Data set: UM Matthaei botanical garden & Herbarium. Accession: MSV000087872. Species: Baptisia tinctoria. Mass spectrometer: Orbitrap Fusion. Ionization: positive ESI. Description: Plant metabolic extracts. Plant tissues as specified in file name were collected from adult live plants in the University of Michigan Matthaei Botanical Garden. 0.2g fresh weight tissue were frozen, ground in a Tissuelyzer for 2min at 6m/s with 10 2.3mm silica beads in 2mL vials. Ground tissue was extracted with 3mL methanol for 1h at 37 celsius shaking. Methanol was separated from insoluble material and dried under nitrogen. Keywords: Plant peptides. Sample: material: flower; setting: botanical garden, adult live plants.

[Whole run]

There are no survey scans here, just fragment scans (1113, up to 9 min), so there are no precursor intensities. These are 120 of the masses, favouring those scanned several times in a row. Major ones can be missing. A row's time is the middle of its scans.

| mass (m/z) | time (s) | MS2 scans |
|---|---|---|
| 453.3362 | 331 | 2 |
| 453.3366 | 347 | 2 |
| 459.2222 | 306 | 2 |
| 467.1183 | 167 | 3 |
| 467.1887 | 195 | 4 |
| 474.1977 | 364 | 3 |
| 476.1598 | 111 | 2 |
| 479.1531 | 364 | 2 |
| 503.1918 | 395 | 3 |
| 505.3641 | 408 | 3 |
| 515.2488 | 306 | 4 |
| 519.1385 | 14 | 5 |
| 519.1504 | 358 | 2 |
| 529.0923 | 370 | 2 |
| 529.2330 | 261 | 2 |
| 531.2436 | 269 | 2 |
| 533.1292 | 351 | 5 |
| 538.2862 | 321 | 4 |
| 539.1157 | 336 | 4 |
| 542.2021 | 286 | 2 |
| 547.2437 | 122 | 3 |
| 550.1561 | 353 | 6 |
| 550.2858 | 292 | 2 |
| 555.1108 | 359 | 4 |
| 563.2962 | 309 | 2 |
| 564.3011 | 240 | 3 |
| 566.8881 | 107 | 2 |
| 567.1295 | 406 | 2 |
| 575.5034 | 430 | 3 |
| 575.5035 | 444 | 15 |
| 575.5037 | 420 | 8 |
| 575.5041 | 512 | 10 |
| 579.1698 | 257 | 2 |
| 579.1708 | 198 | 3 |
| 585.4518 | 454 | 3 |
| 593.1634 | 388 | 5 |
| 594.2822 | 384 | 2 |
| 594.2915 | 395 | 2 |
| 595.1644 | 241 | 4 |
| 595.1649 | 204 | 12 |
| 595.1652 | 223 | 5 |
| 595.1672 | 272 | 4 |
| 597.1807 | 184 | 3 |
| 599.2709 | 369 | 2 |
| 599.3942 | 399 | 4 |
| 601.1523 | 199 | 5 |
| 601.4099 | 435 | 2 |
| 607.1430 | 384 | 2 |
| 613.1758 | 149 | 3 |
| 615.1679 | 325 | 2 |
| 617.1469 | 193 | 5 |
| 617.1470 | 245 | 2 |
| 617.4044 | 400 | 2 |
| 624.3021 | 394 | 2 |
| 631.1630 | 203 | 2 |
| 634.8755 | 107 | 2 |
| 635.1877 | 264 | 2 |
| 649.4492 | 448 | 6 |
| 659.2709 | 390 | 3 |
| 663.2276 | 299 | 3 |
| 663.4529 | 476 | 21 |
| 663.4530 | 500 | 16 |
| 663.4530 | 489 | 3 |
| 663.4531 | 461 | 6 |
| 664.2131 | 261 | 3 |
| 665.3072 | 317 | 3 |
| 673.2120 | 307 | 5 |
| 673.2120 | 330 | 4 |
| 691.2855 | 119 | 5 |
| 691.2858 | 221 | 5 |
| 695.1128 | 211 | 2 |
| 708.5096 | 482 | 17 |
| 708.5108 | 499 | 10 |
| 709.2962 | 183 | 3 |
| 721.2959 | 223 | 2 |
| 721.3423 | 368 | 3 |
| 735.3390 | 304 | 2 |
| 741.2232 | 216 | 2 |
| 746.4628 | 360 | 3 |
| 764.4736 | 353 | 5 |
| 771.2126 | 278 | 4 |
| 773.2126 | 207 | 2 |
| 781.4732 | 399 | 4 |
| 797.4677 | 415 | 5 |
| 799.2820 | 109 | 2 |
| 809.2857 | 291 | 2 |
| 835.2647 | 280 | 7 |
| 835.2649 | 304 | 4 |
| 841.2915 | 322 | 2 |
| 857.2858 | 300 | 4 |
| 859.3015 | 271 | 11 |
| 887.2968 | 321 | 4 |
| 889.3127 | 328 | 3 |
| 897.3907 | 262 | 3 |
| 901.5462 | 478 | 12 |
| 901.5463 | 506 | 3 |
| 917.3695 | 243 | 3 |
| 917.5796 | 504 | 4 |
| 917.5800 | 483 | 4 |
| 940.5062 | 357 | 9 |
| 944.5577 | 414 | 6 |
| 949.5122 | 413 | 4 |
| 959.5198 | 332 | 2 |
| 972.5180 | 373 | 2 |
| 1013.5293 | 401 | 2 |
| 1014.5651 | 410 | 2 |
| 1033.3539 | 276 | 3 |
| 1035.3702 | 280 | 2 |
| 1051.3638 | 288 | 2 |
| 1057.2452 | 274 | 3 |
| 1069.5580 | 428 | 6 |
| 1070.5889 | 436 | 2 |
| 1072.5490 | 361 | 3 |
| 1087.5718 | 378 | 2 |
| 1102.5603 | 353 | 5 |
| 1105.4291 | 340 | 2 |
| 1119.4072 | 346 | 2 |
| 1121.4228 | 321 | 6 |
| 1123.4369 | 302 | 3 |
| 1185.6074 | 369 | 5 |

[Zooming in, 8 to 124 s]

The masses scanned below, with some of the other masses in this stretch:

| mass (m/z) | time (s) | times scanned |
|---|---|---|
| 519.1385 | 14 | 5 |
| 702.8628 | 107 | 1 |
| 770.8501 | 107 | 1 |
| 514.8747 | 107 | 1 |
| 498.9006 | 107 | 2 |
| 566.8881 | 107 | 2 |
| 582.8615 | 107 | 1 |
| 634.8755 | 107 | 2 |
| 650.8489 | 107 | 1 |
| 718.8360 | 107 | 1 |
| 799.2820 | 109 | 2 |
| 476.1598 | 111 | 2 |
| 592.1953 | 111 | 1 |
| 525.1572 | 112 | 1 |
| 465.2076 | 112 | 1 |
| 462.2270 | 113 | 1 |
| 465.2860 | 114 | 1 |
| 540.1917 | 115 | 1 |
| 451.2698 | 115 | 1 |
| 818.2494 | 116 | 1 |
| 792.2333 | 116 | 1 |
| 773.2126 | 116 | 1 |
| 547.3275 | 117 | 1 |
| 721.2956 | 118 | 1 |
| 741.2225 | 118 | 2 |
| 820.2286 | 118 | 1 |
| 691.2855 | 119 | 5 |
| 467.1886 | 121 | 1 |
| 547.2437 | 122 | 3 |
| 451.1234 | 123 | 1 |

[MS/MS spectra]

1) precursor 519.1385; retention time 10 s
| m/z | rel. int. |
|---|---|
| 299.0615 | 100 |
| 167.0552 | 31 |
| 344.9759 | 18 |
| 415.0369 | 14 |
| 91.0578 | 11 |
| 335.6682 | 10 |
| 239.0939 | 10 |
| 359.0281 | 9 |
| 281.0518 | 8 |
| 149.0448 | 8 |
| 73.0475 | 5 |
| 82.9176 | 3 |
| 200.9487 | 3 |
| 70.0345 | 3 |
Likely siloxane background ion.

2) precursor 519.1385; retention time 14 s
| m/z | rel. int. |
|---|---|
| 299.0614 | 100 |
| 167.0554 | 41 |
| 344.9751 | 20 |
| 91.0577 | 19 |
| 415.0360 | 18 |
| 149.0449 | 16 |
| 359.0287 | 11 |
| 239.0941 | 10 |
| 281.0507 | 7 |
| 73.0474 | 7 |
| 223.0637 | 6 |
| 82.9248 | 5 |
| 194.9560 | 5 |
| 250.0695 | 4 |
Likely siloxane background ion.

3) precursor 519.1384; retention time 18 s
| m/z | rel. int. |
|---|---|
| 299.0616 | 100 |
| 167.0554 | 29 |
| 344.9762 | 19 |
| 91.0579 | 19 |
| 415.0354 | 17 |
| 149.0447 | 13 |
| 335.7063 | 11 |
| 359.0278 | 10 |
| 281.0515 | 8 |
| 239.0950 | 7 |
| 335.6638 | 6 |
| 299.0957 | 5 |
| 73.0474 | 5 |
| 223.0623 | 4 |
Likely siloxane background ion.

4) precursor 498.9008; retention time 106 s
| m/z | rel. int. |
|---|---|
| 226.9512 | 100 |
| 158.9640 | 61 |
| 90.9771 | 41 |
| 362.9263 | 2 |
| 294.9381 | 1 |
Likely salt cluster ion.

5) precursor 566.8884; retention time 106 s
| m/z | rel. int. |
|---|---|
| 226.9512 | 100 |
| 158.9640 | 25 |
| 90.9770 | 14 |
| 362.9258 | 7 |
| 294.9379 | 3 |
Likely salt cluster ion.

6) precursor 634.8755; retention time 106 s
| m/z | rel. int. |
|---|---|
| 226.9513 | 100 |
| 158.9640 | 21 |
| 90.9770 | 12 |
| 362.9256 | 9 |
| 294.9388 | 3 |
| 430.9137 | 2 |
Likely salt cluster ion.

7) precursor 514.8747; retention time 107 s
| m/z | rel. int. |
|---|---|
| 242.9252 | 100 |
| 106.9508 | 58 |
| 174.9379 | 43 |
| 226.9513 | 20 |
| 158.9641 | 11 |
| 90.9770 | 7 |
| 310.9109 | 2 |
Likely inorganic or metal-containing ion.

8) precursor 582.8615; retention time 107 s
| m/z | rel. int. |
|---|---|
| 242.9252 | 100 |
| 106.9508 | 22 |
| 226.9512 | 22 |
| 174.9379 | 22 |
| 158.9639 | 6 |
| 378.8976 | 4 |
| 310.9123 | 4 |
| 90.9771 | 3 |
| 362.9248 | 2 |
Likely inorganic or metal-containing ion.

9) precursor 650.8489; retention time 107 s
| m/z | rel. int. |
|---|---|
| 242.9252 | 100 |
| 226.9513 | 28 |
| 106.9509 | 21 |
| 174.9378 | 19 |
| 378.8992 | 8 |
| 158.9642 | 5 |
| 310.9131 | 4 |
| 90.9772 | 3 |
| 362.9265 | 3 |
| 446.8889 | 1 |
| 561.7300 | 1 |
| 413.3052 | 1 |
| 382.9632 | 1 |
Likely inorganic or metal-containing ion.

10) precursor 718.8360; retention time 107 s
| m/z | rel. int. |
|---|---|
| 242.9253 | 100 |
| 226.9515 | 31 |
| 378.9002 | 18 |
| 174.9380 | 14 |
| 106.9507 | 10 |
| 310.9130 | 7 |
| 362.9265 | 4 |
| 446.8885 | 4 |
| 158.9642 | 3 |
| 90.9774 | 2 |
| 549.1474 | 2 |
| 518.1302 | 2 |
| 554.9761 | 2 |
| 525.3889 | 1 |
Probably not a sample metabolite as such: salt cluster ion, C10H10O20Na10K+.

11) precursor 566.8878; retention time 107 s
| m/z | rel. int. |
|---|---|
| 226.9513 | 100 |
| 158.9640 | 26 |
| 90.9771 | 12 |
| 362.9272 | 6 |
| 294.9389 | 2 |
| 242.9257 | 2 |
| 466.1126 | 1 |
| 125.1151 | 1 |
Likely salt cluster ion.

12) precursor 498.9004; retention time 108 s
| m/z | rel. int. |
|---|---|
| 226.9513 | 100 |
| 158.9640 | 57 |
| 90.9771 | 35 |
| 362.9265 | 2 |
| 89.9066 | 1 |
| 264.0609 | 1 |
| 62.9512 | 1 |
Likely salt cluster ion.

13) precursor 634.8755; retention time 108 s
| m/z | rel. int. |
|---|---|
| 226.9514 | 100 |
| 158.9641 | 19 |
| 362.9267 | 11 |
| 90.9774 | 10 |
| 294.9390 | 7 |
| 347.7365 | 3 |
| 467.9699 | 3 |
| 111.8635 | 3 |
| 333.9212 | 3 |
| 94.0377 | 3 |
Likely salt cluster ion.

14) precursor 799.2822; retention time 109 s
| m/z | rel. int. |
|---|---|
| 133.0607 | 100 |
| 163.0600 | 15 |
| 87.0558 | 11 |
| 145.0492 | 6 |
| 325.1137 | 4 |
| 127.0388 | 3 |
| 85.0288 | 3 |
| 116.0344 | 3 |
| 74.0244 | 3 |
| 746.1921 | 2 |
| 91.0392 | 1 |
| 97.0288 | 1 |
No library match. Formula: undetermined. Low-mass fragments fit 163.0600 C6H11O5+, 87.0558 C3H7N2O+.

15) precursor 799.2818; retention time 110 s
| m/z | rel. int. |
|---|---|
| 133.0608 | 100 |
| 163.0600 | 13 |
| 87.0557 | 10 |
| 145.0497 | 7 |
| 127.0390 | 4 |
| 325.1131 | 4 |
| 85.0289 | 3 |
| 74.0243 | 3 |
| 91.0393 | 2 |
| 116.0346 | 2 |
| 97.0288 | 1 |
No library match. Formula: undetermined. Low-mass fragments fit 163.0600 C6H11O5+, 145.0497 C6H9O4+, 87.0557 C3H7N2O+.

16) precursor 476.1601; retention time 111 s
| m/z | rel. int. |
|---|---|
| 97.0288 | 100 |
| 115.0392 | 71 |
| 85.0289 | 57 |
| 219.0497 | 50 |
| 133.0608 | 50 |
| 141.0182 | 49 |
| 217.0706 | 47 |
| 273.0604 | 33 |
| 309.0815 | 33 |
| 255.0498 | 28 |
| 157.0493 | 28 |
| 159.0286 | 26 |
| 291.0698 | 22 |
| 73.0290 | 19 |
Likely formula C16H26O15 ([M+NH4]+, ion C16H30NO15+). This scan alone may not settle the call.
Peak assignments: 73.0290: C3H5O2+; 85.0289: C4H5O2+; 97.0288: C5H5O2+; 115.0392: C5H7O3+; 141.0182: C6H5O4+; 157.0493: C7H9O4+; 159.0286: C6H7O5+; 217.0706: C9H13O6+; 219.0497: C8H11O7+; 255.0498: C11H11O7+; 309.0815: C11H17O10+
Chance of each structure for C16H26O15 [M+NH4]+: O=C(O)CC(O)C(=O)OCC1(OC2OC(CO)C(O)C(O)C2O)OC(CO)C(O)C1O (9%); O=C(O)CC(O)C(=O)OCC1OC(OC2(CO)OC(CO)C(O)C2O)C(O)C(O)C1O (in silico) (7%); O=C(O)CC(O)C(=O)OCC1OC(O)C(O)C(O)C1OC1OC(CO)C(O)C(O)C1O (6%); none of these (78%)

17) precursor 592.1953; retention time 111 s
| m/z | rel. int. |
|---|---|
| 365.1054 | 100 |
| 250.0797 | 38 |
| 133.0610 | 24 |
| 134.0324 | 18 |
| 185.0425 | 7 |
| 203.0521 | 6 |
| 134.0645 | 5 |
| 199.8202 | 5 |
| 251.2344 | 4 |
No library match. Ranked ion formulas (unconfirmed): C21H35N3NaO15+, score 0.12.

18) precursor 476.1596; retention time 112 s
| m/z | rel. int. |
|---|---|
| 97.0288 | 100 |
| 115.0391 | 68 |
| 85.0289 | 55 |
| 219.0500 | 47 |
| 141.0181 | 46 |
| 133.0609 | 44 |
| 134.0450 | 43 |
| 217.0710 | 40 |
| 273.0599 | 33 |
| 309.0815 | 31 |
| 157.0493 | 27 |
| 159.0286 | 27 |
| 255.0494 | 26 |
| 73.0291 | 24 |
Tentative composition C16H30NO15+. This scan alone may not settle the call.
Peak assignments: 73.0291: C3H5O2+; 85.0289: C4H5O2+; 97.0288: C5H5O2+; 115.0391: C5H7O3+; 141.0181: C6H5O4+; 157.0493: C7H9O4+; 159.0286: C6H7O5+; 217.0710: C9H13O6+; 219.0500: C8H11O7+; 255.0494: C11H11O7+; 309.0815: C11H17O10+

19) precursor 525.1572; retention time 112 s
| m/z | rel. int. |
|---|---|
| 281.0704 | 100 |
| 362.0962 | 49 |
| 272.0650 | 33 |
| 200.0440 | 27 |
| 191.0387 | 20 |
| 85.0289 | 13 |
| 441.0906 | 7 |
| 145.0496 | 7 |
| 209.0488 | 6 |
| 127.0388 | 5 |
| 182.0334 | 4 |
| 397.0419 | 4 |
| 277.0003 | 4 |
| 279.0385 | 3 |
Composition C22H30NaO13+; not identified further. This ion alone may not settle the call.
Peak assignments: 85.0289: C4H5O2+; 127.0388: C6H7O3+; 145.0496: C6H9O4+; 200.0440: C10H9NaO3+•; 272.0650: C13H13NaO5+•; 362.0962: C16H19NaO8+•

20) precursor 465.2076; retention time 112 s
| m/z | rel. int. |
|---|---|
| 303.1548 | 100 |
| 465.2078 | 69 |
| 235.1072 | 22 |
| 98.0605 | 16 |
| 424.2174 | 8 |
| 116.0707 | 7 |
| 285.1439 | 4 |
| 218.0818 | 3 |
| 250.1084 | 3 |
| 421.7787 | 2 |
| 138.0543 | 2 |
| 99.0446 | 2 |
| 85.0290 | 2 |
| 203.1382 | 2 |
[M+H]+ of C19H32N2O11; a weak lead is COC1=C(NC(CCC(N)=O)COC2OC(CO)C(O)C(O)C2O)CC(O)(CO)CC1=O or something close to it.
Peak assignments: 98.0605: C5H8NO+; 116.0707: C5H10NO2+; 235.1072: C12H15N2O3+; 303.1548: C13H23N2O6+; 465.2078: C19H33N2O11+ precursor
Chance of each structure for C19H32N2O11 [M+H]+: COC1=C(NC(CCC(N)=O)COC2OC(CO)C(O)C(O)C2O)CC(O)(CO)CC1=O (38%); COC1=C(NC(CCC(N)=O)COC2C(CO)OC(O)C(O)C2O)CC(O)(CO)CC1=O (18%); COC1=C(NC(CO)CCC(N)=O)CC(CO)(OC2C(CO)OC(O)C(O)C2O)CC1=O (3%); none of these (41%)

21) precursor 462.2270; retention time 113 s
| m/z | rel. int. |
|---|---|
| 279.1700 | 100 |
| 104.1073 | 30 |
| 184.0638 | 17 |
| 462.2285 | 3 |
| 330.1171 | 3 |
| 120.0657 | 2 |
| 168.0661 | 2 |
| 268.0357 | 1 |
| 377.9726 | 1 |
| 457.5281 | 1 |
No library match. Ranked ion formulas (unconfirmed): C20H36N3O7S+, score 0.10. Low-mass fragments fit 104.1073 C5H14NO+.

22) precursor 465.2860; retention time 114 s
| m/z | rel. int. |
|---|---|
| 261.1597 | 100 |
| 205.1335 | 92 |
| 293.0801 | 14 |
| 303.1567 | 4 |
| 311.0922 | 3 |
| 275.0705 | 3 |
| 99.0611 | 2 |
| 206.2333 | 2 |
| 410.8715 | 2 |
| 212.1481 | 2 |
Tentative composition C27H37N4O3+.
Peak assignments: 205.1335: C12H17N2O+; 261.1597: C15H21N2O2+; 293.0801: C16H11N3O3+•

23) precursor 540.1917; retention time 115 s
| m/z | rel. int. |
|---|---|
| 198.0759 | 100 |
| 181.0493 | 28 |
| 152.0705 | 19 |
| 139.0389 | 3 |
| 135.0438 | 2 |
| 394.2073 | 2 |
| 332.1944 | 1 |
Tentative composition C21H34NO15+. Class: Tannins. This scan alone may not settle the call.
Peak assignments: 152.0705: C8H10NO2+; 181.0493: C9H9O4+; 198.0759: C9H12NO4+

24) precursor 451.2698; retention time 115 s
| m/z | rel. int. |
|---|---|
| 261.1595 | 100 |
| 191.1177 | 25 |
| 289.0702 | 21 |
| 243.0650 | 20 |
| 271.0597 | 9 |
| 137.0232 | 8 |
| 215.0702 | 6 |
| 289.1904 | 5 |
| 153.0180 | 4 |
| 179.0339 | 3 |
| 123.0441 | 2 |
Tentative composition C26H35N4O3+.
Peak assignments: 137.0232: C7H5O3+; 191.1177: C11H15N2O+; 215.0702: C13H11O3+; 261.1595: C15H21N2O2+; 289.1904: C17H25N2O2+

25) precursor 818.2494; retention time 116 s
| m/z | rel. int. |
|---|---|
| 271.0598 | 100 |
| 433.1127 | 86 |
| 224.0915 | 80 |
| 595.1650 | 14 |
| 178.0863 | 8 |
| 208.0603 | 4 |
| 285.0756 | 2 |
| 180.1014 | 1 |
Tentative composition C38H44NO19+.
Peak assignments: 178.0863: C10H12NO2+; 208.0603: C10H10NO4+; 224.0915: C11H14NO4+; 271.0598: C15H11O5+; 433.1127: C21H21O10+; 595.1650: C27H31O15+

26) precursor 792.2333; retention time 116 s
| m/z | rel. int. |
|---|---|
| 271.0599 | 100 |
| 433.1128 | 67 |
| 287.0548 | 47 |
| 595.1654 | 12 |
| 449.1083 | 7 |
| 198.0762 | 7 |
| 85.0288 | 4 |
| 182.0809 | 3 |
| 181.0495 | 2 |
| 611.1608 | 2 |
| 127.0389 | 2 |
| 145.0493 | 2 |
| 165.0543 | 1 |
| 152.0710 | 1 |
Tentative composition C36H42NO19+.
Peak assignments: 85.0288: C4H5O2+; 198.0762: C9H12NO4+; 271.0599: C15H11O5+; 287.0548: C15H11O6+; 433.1128: C21H21O10+; 449.1083: C21H21O11+; 595.1654: C27H31O15+

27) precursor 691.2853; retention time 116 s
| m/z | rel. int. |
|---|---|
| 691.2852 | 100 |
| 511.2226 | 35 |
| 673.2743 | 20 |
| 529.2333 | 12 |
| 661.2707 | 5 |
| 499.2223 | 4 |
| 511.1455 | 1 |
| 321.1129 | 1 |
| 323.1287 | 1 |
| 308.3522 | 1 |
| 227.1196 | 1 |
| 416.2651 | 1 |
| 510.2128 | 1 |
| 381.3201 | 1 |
Formula only (level 4): C35H41F3N2O9, [M+H]+.
Peak assignments: 499.2223: C24H34FNO9+•; 511.2226: C28H32FN2O6+; 673.2743: C35H40F3N2O8+; 691.2852: C35H42F3N2O9+ precursor

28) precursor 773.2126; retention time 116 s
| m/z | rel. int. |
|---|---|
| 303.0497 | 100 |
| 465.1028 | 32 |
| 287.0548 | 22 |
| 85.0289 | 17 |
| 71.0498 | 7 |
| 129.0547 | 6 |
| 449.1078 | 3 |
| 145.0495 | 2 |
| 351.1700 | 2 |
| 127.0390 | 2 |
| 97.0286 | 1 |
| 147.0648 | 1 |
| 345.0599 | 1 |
Likely formula C33H40O21 ([M+H]+, ion C33H41O21+). Class: Flavonoids.
Peak assignments: 71.0498: C4H7O+; 85.0289: C4H5O2+; 129.0547: C6H9O3+; 287.0548: C15H11O6+; 303.0497: C15H11O7+; 465.1028: C21H21O12+
Chance of each structure for C33H40O21 [M+H]+: CC1OC(OC2C(Oc3c(-c4ccc(O)c(O)c4)oc4cc(OC5OC(CO)C(O)C(O)C5O)cc(O)c4c3=O)OC(CO)C(O)C2O)C(O)C(O)C1O (8%); CC1OC(OCC2OC(Oc3c(-c4ccc(O)cc4)oc4cc(O)c(OC5OC(CO)C(O)C(O)C5O)c(O)c4c3=O)C(O)C(O)C2O)C(O)C(O)C1O (4%); CC1OC(OCC2OC(Oc3cc(O)c4c(=O)c(OC5OC(CO)C(O)C(O)C5O)c(-c5ccc(O)c(O)c5)oc4c3)C(O)C(O)C2O)C(O)C(O)C1O (3%); none of these (85%)

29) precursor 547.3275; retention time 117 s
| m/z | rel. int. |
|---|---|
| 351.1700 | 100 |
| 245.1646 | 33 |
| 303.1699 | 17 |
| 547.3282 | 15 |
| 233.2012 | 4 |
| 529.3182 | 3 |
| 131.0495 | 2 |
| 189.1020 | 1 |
Composition C32H43N4O4+; not identified further.
Peak assignments: 233.2012: C15H25N2+; 245.1646: C15H21N2O+; 303.1699: C17H23N2O3+; 351.1700: C21H23N2O3+; 547.3282: C32H43N4O4+ precursor
Chance of each structure for C32H42N4O4 [M+H]+: CNC1CCC(C(=O)NC(Cc2ccc(OC)cc2)C(=O)N2CCC(N3C(=O)C(C)(C)c4ccccc43)CC2)C1 (20%); CNC1CCC(C(=O)NC(Cc2cccc(OC)c2)C(=O)N2CCC(N3C(=O)C(C)(C)c4ccccc43)CC2)C1 (10%); CNC1CCC(C(N)=O)(C(Cc2ccc(OC)cc2)C(=O)N2CCC(N3C(=O)C(C)(C)c4ccccc43)CC2)C1 (6%); CNC1CCC(C(N)=O)(C(Cc2cccc(OC)c2)C(=O)N2CCC(N3C(=O)C(C)(C)c4ccccc43)CC2)C1 (5%); none of these (59%)

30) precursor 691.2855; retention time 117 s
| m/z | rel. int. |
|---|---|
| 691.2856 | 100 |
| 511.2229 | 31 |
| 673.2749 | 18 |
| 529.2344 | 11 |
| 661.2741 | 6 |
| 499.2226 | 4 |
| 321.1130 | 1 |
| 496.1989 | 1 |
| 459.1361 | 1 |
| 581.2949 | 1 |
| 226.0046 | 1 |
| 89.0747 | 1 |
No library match. Formula: undetermined. Precursor loses H2O to 673.2749, CH2O to 661.2741, C6H10O5 to 529.2344, C6H12O6 to 511.2229.

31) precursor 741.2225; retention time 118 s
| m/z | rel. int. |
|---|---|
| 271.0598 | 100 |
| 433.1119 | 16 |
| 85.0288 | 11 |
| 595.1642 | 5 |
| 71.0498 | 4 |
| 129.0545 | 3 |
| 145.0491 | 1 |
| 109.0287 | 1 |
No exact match. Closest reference: Kaempferol 3-O-neohesperidoside 7-O-glucoside, CC1OC(OC2C(Oc3c(-c4ccc(O)cc4)oc4cc(OC5OC(CO)C(O)C(O)C5O)cc(O)c4c3=O)OC(CO)C(O)C2O)C(O)C(O)C1O ([M+H]+ 757.2186), shifted by -15.9949 (-O). Formula C33H40O19, [M+H]+. Most simply one oxygen fewer (a deoxy form), position undetermined.
Peak assignments: 71.0498: C4H7O+; 85.0288: C4H5O2+; 129.0545: C6H9O3+; 145.0491: C6H9O4+; 271.0598: C15H11O5+; 433.1119: C21H21O10+; 595.1642: C27H31O15+

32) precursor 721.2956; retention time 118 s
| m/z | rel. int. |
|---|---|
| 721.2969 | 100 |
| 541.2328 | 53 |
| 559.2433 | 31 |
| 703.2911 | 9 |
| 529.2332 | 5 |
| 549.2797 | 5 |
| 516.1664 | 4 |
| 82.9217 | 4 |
Tentative composition C38H45N2O12+.
Peak assignments: 516.1664: C29H26NO8+; 529.2332: C31H33N2O6+; 541.2328: C32H33N2O6+; 559.2433: C32H35N2O7+; 721.2969: C38H45N2O12+ precursor

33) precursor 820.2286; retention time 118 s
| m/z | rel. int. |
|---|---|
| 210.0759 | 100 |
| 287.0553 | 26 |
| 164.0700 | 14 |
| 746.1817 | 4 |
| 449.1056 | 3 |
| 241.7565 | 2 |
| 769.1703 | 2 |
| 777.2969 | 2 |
Tentative composition C37H42NO20+.
Peak assignments: 164.0700: C9H10NO2+; 210.0759: C10H12NO4+; 287.0553: C15H11O6+

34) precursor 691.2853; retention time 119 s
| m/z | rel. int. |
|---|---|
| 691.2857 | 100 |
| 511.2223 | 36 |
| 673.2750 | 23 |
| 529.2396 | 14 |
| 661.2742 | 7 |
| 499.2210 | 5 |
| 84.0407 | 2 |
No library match. Ranked ion formulas (unconfirmed): C37H43N2O11+, score 0.57; C34H49ClNaO11+, score 0.38. If right, neutral C37H42N2O11, [M+H]+. If C37H43N2O11+: fragment formulas: 673.2750 C37H41N2O10+, 661.2742 C36H41N2O10+, 511.2223 C31H31N2O5+. Precursor loses H2O to 673.2750, CH2O to 661.2742, C6H12O6 to 511.2223.

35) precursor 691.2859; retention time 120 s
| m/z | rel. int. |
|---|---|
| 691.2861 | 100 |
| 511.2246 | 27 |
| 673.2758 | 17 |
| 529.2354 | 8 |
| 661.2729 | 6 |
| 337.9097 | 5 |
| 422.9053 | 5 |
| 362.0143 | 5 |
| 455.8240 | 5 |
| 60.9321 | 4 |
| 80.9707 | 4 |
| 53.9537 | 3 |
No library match. Formula: undetermined. Precursor loses H2O to 673.2758, C6H12O6 to 511.2246.

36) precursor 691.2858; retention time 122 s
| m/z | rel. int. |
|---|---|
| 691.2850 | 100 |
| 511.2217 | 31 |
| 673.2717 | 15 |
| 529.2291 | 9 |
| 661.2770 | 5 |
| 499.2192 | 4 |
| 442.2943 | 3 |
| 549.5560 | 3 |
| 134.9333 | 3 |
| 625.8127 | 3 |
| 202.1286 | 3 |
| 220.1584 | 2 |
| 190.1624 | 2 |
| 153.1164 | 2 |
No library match. Formula: undetermined. Precursor loses CH2O to 661.2770, C6H12O6 to 511.2217.

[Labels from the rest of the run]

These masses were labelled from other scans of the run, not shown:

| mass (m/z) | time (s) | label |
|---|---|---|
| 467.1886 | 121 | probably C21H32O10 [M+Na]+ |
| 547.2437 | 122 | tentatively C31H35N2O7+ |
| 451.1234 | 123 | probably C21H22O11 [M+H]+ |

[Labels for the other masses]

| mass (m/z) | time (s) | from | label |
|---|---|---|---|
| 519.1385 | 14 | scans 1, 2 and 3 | probably a siloxane background ion |
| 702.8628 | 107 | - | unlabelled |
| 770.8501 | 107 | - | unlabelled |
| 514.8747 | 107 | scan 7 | probably an inorganic or metal-containing ion |
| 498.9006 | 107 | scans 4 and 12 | probably a salt cluster ion |
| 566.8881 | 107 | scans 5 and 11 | probably a salt cluster ion |
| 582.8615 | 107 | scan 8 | probably an inorganic or metal-containing ion |
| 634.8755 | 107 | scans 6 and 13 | probably a salt cluster ion |
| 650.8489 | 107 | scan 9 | probably an inorganic or metal-containing ion |
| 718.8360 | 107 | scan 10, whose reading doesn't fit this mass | unlabelled |
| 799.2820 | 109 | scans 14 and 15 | unlabelled |
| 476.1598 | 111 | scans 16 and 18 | probably C16H26O15 [M+NH4]+ |
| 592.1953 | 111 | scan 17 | unlabelled |
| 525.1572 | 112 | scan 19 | probably C22H30NaO13+ |
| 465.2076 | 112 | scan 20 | tentatively COC1=C(NC(CCC(N)=O)COC2OC(CO)C(O)C(O)C2O)CC(O)(CO)CC1=O or an isomer, C19H32N2O11 [M+H]+ |
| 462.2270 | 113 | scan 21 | unlabelled |
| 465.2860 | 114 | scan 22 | tentatively C27H37N4O3+ |
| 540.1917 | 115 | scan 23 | tentatively C21H34NO15+ |
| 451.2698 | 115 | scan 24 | tentatively C26H35N4O3+ |
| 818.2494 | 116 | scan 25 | tentatively C38H44NO19+ |
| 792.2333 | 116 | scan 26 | tentatively C36H42NO19+ |
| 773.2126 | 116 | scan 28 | probably C33H40O21 [M+H]+ |
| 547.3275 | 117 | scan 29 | C32H43N4O4+ |
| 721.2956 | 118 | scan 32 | tentatively C38H45N2O12+ |
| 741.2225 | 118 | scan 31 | probably C33H40O19 [M+H]+ |
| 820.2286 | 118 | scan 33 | tentatively C37H42NO20+ |
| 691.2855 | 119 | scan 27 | probably C35H41F3N2O9 [M+H]+ |